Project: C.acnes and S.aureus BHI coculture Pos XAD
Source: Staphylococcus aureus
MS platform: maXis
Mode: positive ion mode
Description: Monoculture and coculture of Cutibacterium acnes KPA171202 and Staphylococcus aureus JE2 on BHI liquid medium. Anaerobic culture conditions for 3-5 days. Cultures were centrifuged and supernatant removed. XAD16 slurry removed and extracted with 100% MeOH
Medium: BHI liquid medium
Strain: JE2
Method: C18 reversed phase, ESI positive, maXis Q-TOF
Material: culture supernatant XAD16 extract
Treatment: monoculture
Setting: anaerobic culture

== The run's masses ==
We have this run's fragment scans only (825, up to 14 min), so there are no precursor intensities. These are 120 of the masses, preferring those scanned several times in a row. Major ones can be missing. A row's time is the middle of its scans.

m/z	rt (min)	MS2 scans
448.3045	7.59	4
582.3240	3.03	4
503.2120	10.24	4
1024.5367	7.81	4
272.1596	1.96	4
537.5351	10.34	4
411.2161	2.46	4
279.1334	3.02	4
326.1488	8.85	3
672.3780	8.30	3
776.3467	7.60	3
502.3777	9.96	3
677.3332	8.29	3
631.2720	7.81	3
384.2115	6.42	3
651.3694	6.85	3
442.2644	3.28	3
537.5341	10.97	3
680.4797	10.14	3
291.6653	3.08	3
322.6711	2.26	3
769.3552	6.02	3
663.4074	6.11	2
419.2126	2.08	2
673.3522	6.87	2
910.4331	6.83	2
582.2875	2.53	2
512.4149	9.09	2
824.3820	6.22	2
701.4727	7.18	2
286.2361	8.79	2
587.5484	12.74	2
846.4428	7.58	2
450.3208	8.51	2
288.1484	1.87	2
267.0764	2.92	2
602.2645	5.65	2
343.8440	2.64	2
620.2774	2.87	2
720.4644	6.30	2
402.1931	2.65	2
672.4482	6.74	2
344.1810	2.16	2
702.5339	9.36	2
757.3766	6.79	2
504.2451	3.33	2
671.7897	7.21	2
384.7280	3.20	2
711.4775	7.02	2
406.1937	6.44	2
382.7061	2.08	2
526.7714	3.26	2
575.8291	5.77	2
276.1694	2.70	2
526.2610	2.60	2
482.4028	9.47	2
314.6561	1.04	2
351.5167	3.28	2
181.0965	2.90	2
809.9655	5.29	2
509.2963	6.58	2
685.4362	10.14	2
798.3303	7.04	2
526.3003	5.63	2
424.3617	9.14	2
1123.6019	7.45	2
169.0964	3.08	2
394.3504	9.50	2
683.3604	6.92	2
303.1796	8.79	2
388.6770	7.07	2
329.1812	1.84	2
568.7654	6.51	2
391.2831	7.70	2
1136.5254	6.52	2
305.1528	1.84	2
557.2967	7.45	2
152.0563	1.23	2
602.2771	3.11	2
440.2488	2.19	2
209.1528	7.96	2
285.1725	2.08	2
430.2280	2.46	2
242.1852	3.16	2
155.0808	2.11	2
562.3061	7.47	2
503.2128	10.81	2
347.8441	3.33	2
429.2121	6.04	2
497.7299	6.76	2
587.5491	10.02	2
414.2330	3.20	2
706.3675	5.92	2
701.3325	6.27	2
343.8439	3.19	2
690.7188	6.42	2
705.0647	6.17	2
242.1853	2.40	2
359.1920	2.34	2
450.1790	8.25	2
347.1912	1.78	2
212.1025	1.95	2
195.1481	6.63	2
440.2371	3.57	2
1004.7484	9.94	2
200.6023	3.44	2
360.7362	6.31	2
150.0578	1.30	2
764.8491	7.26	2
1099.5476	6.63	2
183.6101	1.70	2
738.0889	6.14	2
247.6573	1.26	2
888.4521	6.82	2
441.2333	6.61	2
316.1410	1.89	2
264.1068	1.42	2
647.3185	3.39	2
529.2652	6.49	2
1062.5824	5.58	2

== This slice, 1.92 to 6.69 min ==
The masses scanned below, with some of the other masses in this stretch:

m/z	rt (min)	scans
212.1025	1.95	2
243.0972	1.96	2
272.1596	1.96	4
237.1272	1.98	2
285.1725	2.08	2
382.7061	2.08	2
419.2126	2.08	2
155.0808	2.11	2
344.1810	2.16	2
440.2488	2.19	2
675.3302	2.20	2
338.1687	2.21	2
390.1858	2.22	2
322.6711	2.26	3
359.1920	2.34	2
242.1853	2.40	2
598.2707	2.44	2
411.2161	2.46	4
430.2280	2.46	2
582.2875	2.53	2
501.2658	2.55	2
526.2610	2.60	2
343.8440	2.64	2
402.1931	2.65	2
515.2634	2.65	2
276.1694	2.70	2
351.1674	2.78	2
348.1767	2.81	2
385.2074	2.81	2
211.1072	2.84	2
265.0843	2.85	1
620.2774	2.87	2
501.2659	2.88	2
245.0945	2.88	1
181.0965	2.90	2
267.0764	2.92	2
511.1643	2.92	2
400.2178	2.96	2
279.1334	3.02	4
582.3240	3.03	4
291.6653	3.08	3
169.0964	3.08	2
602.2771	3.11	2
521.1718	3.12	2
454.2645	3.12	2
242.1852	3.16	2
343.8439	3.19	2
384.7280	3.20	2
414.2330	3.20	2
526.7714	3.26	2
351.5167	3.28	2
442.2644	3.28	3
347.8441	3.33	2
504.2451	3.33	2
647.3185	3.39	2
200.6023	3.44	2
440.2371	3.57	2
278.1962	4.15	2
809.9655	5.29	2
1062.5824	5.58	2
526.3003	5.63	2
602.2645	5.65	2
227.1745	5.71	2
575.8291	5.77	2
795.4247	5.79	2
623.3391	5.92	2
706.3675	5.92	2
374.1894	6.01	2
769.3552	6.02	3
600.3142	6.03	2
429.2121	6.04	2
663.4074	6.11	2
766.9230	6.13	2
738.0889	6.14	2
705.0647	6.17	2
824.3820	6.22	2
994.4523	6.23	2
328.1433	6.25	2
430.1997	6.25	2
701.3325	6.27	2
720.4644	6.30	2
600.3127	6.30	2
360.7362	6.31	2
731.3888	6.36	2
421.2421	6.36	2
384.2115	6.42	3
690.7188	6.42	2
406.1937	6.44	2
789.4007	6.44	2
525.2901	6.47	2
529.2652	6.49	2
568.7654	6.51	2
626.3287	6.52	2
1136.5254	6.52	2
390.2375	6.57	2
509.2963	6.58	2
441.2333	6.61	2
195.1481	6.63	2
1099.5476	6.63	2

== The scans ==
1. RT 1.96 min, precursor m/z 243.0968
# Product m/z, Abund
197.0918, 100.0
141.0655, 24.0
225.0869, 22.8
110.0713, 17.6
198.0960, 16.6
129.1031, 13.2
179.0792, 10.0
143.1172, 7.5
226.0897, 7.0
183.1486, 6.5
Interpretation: Likely formula C10H14N2O5 ([M+H]+, ion C10H15N2O5+). (p = 0.91).
Annotated peaks:
225.0869 C10H13N2O4+ (loss of H2O)
197.0918 C9H13N2O3+ (loss of CH2O2)
143.1172 C7H15N2O+ (loss of C3O4)
141.0655 C6H9N2O2+

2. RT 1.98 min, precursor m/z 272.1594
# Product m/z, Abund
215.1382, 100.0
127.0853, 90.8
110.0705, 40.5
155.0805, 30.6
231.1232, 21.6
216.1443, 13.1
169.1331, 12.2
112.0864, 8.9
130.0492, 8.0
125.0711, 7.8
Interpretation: Likely formula C12H21N3O4 ([M+H]+, ion C12H22N3O4+). (p = 0.84).
Annotated peaks:
215.1382 C10H19N2O3+ (loss of C2H3NO)
169.1331 C9H17N2O+
155.0805 C7H11N2O2+
130.0492 C5H8NO3+
127.0853 C6H11N2O+
125.0711 C6H9N2O+
112.0864 C5H10N3+
110.0705 C5H8N3+
Chance of each structure for C12H21N3O4 [M+H]+:
Gly-Pro-Val, CC(C)C(NC(=O)C1CCCN1C(=O)CN)C(=O)O (29%)
something else (71%)

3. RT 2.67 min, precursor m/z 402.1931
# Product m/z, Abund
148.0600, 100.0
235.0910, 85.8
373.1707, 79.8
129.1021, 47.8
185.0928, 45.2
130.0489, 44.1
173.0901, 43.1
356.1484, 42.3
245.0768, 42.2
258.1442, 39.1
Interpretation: Fragments with one fitting formula: 130.0489 C5H8NO3+, 129.1021 C6H13N2O+.

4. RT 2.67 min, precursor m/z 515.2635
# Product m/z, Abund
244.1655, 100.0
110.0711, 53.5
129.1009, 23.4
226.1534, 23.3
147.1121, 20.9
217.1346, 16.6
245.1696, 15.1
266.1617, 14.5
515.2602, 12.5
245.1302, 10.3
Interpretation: Fragments with one fitting formula: 147.1121 C6H15N2O2+.

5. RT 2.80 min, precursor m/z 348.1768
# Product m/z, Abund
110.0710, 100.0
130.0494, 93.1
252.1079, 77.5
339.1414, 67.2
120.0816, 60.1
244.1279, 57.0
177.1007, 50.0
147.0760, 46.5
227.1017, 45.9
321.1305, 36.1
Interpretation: Fragments with one fitting formula: 130.0494 C5H8NO3+.

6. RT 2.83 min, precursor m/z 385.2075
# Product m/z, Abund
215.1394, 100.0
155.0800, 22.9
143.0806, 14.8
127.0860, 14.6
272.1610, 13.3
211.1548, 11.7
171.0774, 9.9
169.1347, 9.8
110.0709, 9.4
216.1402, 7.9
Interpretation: Tentative composition C17H29N4O6+. (p = 0.56).
Annotated peaks:
215.1394 C10H19N2O3+
211.1548 C10H19N4O+
155.0800 C7H11N2O2+
143.0806 C6H11N2O2+
127.0860 C6H11N2O+
110.0709 C5H8N3+

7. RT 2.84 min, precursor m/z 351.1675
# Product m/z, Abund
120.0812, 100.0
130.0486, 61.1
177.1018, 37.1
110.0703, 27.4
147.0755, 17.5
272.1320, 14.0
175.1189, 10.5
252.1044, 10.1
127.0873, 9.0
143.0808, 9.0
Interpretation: Tentatively Gly-Phe-Gln, NCC(=O)NC(Cc1ccccc1)C(=O)NC(CCC(N)=O)C(=O)O or a related isomer (C16H22N4O5, [M+H]+). (p = 0.51).
Annotated peaks:
177.1018 C10H13N2O+
175.1189 C6H15N4O2+
147.0755 C5H11N2O3+
143.0808 C6H11N2O2+
130.0486 C5H8NO3+
120.0812 C8H10N+
110.0703 C5H8N3+
Chance of each structure for C16H22N4O5 [M+H]+:
Gly-Phe-Gln, NCC(=O)NC(Cc1ccccc1)C(=O)NC(CCC(N)=O)C(=O)O (35%)
something else (65%)

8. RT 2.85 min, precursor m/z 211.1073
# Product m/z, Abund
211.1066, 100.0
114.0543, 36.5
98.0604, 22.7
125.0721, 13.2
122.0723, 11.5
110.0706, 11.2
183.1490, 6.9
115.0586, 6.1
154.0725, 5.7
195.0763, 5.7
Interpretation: Likely formula C10H14N2O3 ([M+H]+, ion C10H15N2O3+). This scan alone may not settle the call. (p = 0.78).
Annotated peaks:
195.0763 C9H11N2O3+ (loss of CH4)
154.0725 C7H10N2O2+•
122.0723 C8H10O+•
114.0543 C5H8NO2+ (loss of C5H7NO)
98.0604 C5H8NO+

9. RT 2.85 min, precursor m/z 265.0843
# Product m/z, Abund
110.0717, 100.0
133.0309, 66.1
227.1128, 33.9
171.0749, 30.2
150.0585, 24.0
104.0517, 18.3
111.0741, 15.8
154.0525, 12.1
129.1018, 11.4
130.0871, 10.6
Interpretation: Likely formula C9H16N2O5S ([M+H]+, ion C9H17N2O5S+). (p = 0.93).
Annotated peaks:
171.0749 C7H11N2O3+ (loss of C2H6O2S)
154.0525 C4H12NO3S+
150.0585 C5H12NO2S+
133.0309 C5H9O2S+
129.1018 C6H13N2O+
104.0517 C4H10NS+
Chance of each structure for C9H16N2O5S [M+H]+:
CSCCC(NC(=O)CC(N)C(=O)O)C(=O)O (22%)
Asp-Met, CSCCC(NC(=O)C(N)CC(=O)O)C(=O)O (7%)
something else (71%)

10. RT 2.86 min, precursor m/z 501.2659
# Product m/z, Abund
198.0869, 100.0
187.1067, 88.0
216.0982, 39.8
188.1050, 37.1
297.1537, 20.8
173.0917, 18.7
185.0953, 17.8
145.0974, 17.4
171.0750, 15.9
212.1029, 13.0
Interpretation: Tentative composition C21H37N6O8+. (p = 0.55).
Annotated peaks:
212.1029 C9H14N3O3+
198.0869 C8H12N3O3+
187.1067 C8H15N2O3+
185.0953 C13H13O+
173.0917 C7H13N2O3+
171.0750 C7H11N2O3+
145.0974 C6H13N2O2+

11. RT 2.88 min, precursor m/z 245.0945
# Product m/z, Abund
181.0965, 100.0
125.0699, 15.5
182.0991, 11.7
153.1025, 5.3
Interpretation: Tentatively Cyclo(L-Pro-OMet), C[S+]([O-])CCC1NC(=O)C2CCCN2C1=O or a related isomer (C10H16N2O3S, [M+H]+). (p = 0.63). Class: Carboxylic acids and derivatives.
Annotated peaks:
181.0965 C9H13N2O2+ (loss of CH4OS)
153.1025 C8H13N2O+ (loss of C2H4O2S)
125.0699 C6H9N2O+

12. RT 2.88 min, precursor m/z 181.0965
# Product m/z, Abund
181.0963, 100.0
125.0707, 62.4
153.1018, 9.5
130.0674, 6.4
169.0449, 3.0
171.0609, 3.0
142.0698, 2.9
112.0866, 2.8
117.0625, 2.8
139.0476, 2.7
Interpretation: The ion is C9H13N2O2+. This scan alone may not settle the call. (p = 0.98).
Annotated peaks:
181.0963 precursor
153.1018 C8H13N2O+ (loss of CO)
125.0707 C6H9N2O+ (loss of C3H4O)

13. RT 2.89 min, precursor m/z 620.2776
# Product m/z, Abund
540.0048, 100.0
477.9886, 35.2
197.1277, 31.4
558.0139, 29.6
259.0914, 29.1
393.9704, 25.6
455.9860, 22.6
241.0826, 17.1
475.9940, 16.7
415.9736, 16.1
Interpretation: Likely formula C25H41N5O13 ([M+H]+, ion C25H42N5O13+). Much of the strong signal is not assigned to this ion.

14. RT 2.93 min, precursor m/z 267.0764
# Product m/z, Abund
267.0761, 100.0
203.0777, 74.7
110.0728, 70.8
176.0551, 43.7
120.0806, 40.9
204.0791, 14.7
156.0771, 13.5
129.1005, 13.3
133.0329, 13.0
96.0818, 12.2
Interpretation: Appears at about the same time as scan 11, and the two masses fit one molecule, C10H16N2O3S, as [M+H]+ there and [M+Na]+ here. Tentatively Cyclo(L-Pro-OMet), C[S+]([O-])CCC1NC(=O)C2CCCN2C1=O or a related isomer (C10H16N2O3S, [M+Na]+). (p = 0.55). Class: Carboxylic acids and derivatives. This ion alone may not settle the call.
Annotated peaks:
267.0761 precursor
203.0777 C9H12N2NaO2+ (loss of CH4OS)
176.0551 C7H9N2NaO2+•
156.0771 C9H11NNa+
120.0806 C8H10N+

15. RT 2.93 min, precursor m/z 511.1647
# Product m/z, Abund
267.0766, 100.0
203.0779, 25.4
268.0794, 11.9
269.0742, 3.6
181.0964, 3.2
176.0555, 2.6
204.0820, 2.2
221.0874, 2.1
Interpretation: Comes out with scan 11, and together they fit one molecule, C10H16N2O3S, as [M+H]+ there and [2M+Na]+ here. So this ion is probably C20H32N4NaO6S2+.

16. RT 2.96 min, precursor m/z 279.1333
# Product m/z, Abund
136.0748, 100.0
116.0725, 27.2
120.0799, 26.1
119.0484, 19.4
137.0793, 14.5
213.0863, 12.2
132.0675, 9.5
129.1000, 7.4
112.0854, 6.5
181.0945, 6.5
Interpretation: Tentatively tyrosyl-proline, NC(Cc1ccc(O)cc1)C(=O)N1CCCC1C(=O)O or a related isomer (C14H18N2O4, [M+H]+). (p = 0.51). Class: Carboxylic acids and derivatives.
Annotated peaks:
213.0863 C9H13N2O4+ (loss of C5H6)
136.0748 C8H10NO+
120.0799 C8H10N+
119.0484 C8H7O+

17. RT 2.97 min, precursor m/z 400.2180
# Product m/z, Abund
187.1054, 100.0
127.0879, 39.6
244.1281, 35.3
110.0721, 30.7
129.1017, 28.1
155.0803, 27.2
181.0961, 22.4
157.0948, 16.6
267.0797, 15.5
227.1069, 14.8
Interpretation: Tentative composition C17H30N5O6+. (p = 0.50).
Annotated peaks:
244.1281 C10H18N3O4+
181.0961 C9H13N2O2+
155.0803 C7H11N2O2+
129.1017 C6H13N2O+
Chance of each structure for C17H29N5O6 [M+H]+:
CC1NC(=O)C(C)NC(=O)C(C)N(C)C(=O)C(C(C)O)NC(=O)C(C)NC1=O (in silico) (11%)
something else (89%)

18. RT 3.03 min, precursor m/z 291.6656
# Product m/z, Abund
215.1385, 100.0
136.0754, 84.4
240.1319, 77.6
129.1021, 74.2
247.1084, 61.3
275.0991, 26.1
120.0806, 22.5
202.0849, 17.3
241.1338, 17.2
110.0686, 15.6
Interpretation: Unassigned.

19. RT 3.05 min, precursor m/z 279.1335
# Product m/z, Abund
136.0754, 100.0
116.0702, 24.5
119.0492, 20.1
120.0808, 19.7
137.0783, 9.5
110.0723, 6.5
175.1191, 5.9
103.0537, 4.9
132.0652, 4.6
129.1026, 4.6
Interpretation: Tentatively tyrosyl-proline, NC(Cc1ccc(O)cc1)C(=O)N1CCCC1C(=O)O or a related isomer (C14H18N2O4, [M+H]+). (p = 0.52).
Annotated peaks:
136.0754 C8H10NO+
132.0652 C5H10NO3+
129.1026 C6H13N2O+
120.0808 C8H10N+
119.0492 C8H7O+
116.0702 C5H10NO2+
103.0537 C8H7+

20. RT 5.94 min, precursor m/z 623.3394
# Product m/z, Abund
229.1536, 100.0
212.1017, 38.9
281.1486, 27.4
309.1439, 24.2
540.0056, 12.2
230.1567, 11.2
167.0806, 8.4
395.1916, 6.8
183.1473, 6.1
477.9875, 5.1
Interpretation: Tentative composition C29H47N6O9+. (p = 0.65).
Annotated peaks:
395.1916 C18H27N4O6+
229.1536 C11H21N2O3+
212.1017 C9H14N3O3+
167.0806 C8H11N2O2+

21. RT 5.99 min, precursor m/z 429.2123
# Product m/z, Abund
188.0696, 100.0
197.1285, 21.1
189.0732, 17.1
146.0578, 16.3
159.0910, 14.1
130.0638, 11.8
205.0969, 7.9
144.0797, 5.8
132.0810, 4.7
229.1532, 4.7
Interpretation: Likely formula C22H28N4O5 ([M+H]+, ion C22H29N4O5+). (p = 0.83).
Annotated peaks:
229.1532 C11H21N2O3+
205.0969 C11H13N2O2+
197.1285 C10H17N2O2+
188.0696 C11H10NO2+
159.0910 C10H11N2+
146.0578 C7H6N4+•
144.0797 C10H10N+
132.0810 C9H10N+
130.0638 C9H8N+

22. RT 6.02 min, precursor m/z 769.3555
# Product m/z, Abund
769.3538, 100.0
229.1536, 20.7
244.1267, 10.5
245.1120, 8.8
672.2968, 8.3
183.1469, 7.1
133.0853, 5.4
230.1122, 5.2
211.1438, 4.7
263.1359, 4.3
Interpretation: Tentative composition C39H50N6NaO9+. This ion alone may not settle the call. (p = 0.72).
Annotated peaks:
769.3538 precursor
263.1359 C12H20N2NaO3+
230.1122 C9H16N3O4+
229.1536 C11H21N2O3+

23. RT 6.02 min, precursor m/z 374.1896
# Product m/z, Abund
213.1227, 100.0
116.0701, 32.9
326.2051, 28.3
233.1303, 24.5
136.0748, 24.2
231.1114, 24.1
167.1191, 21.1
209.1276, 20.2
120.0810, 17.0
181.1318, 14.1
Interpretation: Fragments with one fitting formula: 120.0810 C8H10N+, 116.0701 C5H10NO2+. Often a marker: 120.0810 (phenylalanine immonium); isomers are possible.

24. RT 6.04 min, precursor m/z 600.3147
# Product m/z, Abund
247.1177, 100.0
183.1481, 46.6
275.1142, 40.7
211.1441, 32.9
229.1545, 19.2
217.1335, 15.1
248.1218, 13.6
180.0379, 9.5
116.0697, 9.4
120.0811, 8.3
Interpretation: Fragments with one fitting formula: 120.0811 C8H10N+, 116.0697 C5H10NO2+.

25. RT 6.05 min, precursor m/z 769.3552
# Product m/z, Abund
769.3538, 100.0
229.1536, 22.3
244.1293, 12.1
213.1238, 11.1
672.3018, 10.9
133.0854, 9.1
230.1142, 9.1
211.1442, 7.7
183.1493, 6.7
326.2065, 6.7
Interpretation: Tentative composition C39H50N6NaO9+. This ion alone may not settle the call. (p = 0.71).
Annotated peaks:
769.3538 precursor
230.1142 C12H17NNaO2+
229.1536 C11H21N2O3+
183.1493 C10H19N2O+

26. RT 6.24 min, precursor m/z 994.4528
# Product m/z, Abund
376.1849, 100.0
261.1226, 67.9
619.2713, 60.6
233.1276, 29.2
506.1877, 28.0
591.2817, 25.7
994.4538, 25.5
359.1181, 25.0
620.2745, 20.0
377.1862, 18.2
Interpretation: Tentative composition C47H64N9O15+. (p = 0.61).
Annotated peaks:
994.4538 precursor
261.1226 C14H17N2O3+
233.1276 C13H17N2O2+

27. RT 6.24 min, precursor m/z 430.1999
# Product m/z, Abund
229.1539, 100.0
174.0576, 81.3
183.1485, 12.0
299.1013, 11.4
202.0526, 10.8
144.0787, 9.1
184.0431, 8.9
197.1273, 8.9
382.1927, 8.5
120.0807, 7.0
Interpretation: Tentative composition C19H32N3O6S+. (p = 0.74). Class: Carboxylic acids and derivatives.
Annotated peaks:
229.1539 C11H21N2O3+
202.0526 C8H12NO3S+
197.1273 C10H17N2O2+
183.1485 C10H19N2O+
174.0576 C7H12NO2S+
120.0807 C8H10N+

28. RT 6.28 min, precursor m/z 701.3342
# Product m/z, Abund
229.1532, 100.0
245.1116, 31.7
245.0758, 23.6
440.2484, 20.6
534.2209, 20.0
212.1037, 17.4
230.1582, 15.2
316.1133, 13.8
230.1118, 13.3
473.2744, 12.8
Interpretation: Formula candidates: C41H47F2N2O6+ 0.84. If right, neutral C41H46F2N2O6, [M+H]+. Assuming C41H47F2N2O6+: assigned ions: 473.2744 C31H35F2N2+, 229.1532 C11H21N2O3+.

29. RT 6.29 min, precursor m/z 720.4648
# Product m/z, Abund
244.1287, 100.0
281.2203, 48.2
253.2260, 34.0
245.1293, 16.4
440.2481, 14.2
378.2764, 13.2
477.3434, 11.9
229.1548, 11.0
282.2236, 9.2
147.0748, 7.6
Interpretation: Fragments with one fitting formula: 147.0748 C5H11N2O3+.

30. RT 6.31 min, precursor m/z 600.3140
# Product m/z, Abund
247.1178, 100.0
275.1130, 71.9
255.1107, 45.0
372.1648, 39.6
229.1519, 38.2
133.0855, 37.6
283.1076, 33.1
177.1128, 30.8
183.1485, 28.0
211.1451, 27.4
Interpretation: Tentative composition C29H42N7O7+. (p = 0.51).
Annotated peaks:
372.1648 C18H22N5O4+
283.1076 C16H15N2O3+
255.1107 C15H15N2O2+
183.1485 C10H19N2O+

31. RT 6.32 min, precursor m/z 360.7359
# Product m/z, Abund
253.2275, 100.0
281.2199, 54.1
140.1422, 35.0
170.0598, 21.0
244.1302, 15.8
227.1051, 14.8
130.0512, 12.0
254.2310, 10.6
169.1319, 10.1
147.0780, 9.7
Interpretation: Fragments with one fitting formula: 140.1422 C9H18N+.

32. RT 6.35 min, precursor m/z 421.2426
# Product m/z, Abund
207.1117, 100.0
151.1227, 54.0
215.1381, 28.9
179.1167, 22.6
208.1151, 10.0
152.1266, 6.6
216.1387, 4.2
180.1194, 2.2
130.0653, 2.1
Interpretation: Likely formula C21H32N4O5 ([M+H]+, ion C21H33N4O5+). (p = 0.83). Class: Carboxylic acids and derivatives.
Annotated peaks:
215.1381 C10H19N2O3+
207.1117 C11H15N2O2+
179.1167 C10H15N2O+
151.1227 C9H15N2+

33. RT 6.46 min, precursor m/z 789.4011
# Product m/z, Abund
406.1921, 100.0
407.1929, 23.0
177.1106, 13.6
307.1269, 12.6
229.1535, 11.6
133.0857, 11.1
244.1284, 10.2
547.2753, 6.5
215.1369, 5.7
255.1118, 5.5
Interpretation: Likely formula C18H29N3O6 ([2M+Na]+, ion C36H58N6NaO12+). This ion alone may not settle the call. (p = 0.81).
Annotated peaks:
229.1535 C11H21N2O3+
133.0857 C6H13O3+

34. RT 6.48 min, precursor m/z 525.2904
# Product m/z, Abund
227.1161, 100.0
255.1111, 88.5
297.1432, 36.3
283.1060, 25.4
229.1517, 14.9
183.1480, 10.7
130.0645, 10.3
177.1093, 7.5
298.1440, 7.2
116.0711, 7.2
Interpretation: Tentative composition C25H41N4O8+. (p = 0.61).
Annotated peaks:
297.1432 C14H21N2O5+
283.1060 C16H15N2O3+
255.1111 C15H15N2O2+
227.1161 C14H15N2O+
183.1480 C10H19N2O+
130.0645 C9H8N+
116.0711 C5H10NO2+

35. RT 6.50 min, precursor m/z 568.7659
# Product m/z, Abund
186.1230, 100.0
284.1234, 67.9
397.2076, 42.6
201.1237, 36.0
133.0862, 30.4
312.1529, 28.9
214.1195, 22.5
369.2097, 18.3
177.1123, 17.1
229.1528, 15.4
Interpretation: Fragments with one fitting formula: 133.0862 C6H13O3+. Often a marker: 133.0862 (polyethylene glycol unit); isomers are possible.

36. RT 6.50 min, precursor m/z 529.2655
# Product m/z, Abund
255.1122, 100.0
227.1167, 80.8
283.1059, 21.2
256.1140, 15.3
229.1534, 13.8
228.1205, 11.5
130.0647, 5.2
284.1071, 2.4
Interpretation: Tentative composition C27H37N4O7+. This ion alone may not settle the call. (p = 0.85).
Annotated peaks:
283.1059 C16H15N2O3+
255.1122 C15H15N2O2+
229.1534 C11H21N2O3+
227.1167 C14H15N2O+
130.0647 C9H8N+

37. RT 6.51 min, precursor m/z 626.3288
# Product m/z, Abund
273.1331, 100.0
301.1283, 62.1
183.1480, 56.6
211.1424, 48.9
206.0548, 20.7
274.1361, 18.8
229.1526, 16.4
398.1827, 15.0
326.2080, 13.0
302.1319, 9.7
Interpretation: Likely formula C31H43N7O7 ([M+H]+, ion C31H44N7O7+). (p = 0.85).
Annotated peaks:
211.1424 C11H19N2O2+
206.0548 C9H8N3O3+
183.1480 C10H19N2O+

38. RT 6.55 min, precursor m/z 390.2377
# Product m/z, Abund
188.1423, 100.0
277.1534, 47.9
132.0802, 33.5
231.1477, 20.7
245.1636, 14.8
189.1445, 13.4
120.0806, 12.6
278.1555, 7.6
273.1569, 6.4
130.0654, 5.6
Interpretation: Tentative composition C21H32N3O4+. (p = 0.78).
Annotated peaks:
277.1534 C15H21N2O3+
273.1569 C16H21N2O2+
245.1636 C15H21N2O+
231.1477 C14H19N2O+
188.1423 C13H18N+
132.0802 C9H10N+
130.0654 C9H8N+
120.0806 C8H10N+

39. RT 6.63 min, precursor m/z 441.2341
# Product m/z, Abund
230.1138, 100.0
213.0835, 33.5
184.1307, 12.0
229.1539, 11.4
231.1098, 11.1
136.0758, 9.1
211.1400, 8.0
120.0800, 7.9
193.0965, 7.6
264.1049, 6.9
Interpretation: Fragments with one fitting formula: 136.0758 C8H10NO+, 120.0800 C8H10N+.

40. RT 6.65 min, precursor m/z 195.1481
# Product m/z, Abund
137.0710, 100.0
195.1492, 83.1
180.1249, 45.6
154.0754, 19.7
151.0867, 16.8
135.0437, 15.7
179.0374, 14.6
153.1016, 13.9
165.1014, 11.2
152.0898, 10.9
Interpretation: The ion is C11H19N2O+. This scan alone may not settle the call. (p = 0.98).
Annotated peaks:
195.1492 precursor
180.1249 C10H16N2O+•
165.1014 C9H13N2O+ (loss of C2H6)
153.1016 C8H13N2O+ (loss of C3H6)
151.0867 C8H11N2O+ (loss of C3H8)
137.0710 C7H9N2O+ (loss of C4H10)

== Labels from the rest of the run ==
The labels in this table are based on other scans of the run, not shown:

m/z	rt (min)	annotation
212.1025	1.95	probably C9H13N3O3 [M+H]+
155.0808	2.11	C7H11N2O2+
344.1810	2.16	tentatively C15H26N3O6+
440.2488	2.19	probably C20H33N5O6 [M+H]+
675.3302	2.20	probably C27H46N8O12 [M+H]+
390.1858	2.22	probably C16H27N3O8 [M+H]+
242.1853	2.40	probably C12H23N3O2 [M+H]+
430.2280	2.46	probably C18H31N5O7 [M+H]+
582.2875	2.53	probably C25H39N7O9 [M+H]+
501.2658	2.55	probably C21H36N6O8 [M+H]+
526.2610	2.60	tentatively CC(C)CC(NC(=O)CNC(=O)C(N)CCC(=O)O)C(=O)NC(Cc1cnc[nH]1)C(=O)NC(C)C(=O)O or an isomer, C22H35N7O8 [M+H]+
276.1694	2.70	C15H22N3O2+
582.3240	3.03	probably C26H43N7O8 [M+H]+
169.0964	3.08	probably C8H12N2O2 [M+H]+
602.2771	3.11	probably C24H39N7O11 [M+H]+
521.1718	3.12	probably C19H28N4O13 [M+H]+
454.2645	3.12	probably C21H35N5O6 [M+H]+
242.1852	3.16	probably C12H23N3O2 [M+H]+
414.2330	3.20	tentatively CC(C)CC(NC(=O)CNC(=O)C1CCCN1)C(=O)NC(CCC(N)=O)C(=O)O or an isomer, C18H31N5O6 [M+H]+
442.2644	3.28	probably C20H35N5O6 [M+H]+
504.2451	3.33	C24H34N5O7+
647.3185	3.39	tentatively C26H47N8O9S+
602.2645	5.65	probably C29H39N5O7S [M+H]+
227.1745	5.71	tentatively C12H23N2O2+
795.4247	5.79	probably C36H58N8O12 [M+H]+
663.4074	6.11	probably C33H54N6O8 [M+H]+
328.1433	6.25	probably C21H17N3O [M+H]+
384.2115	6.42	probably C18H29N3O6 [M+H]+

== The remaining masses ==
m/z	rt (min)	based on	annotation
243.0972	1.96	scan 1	probably C10H14N2O5 [M+H]+
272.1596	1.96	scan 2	probably C12H21N3O4 [M+H]+
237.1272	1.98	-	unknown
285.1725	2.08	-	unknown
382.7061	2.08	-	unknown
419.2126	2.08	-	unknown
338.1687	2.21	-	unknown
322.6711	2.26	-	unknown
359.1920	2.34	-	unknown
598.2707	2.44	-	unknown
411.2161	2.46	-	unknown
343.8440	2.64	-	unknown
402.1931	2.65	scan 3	unknown
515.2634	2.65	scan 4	unknown
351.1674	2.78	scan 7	tentatively Gly-Phe-Gln or an isomer, C16H22N4O5 [M+H]+
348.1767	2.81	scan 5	unknown
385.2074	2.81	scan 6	tentatively C17H29N4O6+
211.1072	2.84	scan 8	probably C10H14N2O3 [M+H]+
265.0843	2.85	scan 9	probably C9H16N2O5S [M+H]+
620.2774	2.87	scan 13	probably C25H41N5O13 [M+H]+ (the spectrum may be mixed)
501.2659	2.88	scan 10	tentatively C21H37N6O8+
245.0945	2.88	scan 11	tentatively Cyclo(L-Pro-OMet) or an isomer, C10H16N2O3S [M+H]+
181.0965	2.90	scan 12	probably C9H13N2O2+
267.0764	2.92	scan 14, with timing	probably [M+Na]+ of the molecule that gives 245.0945 (tentatively Cyclo(L-Pro-OMet) or an isomer)
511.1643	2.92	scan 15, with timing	probably [2M+Na]+ of the molecule that gives 245.0945 (tentatively Cyclo(L-Pro-OMet) or an isomer)
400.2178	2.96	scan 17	tentatively C17H30N5O6+
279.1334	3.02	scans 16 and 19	tentatively tyrosyl-proline or an isomer, C14H18N2O4 [M+H]+
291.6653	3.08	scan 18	unknown
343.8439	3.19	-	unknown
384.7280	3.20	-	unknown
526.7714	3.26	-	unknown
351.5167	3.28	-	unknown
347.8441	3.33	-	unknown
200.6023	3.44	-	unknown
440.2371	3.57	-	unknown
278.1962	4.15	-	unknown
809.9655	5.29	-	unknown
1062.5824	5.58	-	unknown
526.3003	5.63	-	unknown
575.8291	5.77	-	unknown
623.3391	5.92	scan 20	tentatively C29H47N6O9+
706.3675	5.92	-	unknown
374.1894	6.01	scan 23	unknown
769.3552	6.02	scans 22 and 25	tentatively C39H50N6NaO9+
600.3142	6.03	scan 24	unknown
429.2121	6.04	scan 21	probably C22H28N4O5 [M+H]+
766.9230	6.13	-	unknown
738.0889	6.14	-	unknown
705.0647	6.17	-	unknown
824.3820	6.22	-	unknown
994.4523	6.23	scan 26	tentatively C47H64N9O15+
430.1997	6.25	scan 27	tentatively C19H32N3O6S+
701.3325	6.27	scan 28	unknown
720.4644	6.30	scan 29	unknown
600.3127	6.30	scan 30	tentatively C29H42N7O7+
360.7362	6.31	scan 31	unknown
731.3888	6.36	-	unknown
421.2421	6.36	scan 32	probably C21H32N4O5 [M+H]+
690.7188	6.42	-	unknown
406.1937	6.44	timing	probably [M+Na]+ of the molecule that gives 384.2115 (C18H29N3O6)
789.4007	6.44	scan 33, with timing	probably [2M+Na]+ of the molecule that gives 384.2115 (C18H29N3O6)
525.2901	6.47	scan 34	tentatively C25H41N4O8+
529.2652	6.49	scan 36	tentatively C27H37N4O7+
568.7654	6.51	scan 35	unknown
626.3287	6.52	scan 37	probably C31H43N7O7 [M+H]+
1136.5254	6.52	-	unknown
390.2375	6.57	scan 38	tentatively C21H32N3O4+
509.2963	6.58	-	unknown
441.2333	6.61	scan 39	unknown
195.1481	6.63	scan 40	probably C11H19N2O+
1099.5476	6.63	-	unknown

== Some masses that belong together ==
- At 2.88 min, 3 masses probably come from one molecule, tentatively Cyclo(L-Pro-OMet) or an isomer (C10H16N2O3S): 245.0945 [M+H]+, 267.0764 [M+Na]+ and 511.1643 [2M+Na]+.
- At 6.42 min, 3 masses probably come from one molecule, C18H29N3O6: 384.2115 [M+H]+, 406.1937 [M+Na]+ and 789.4007 [2M+Na]+.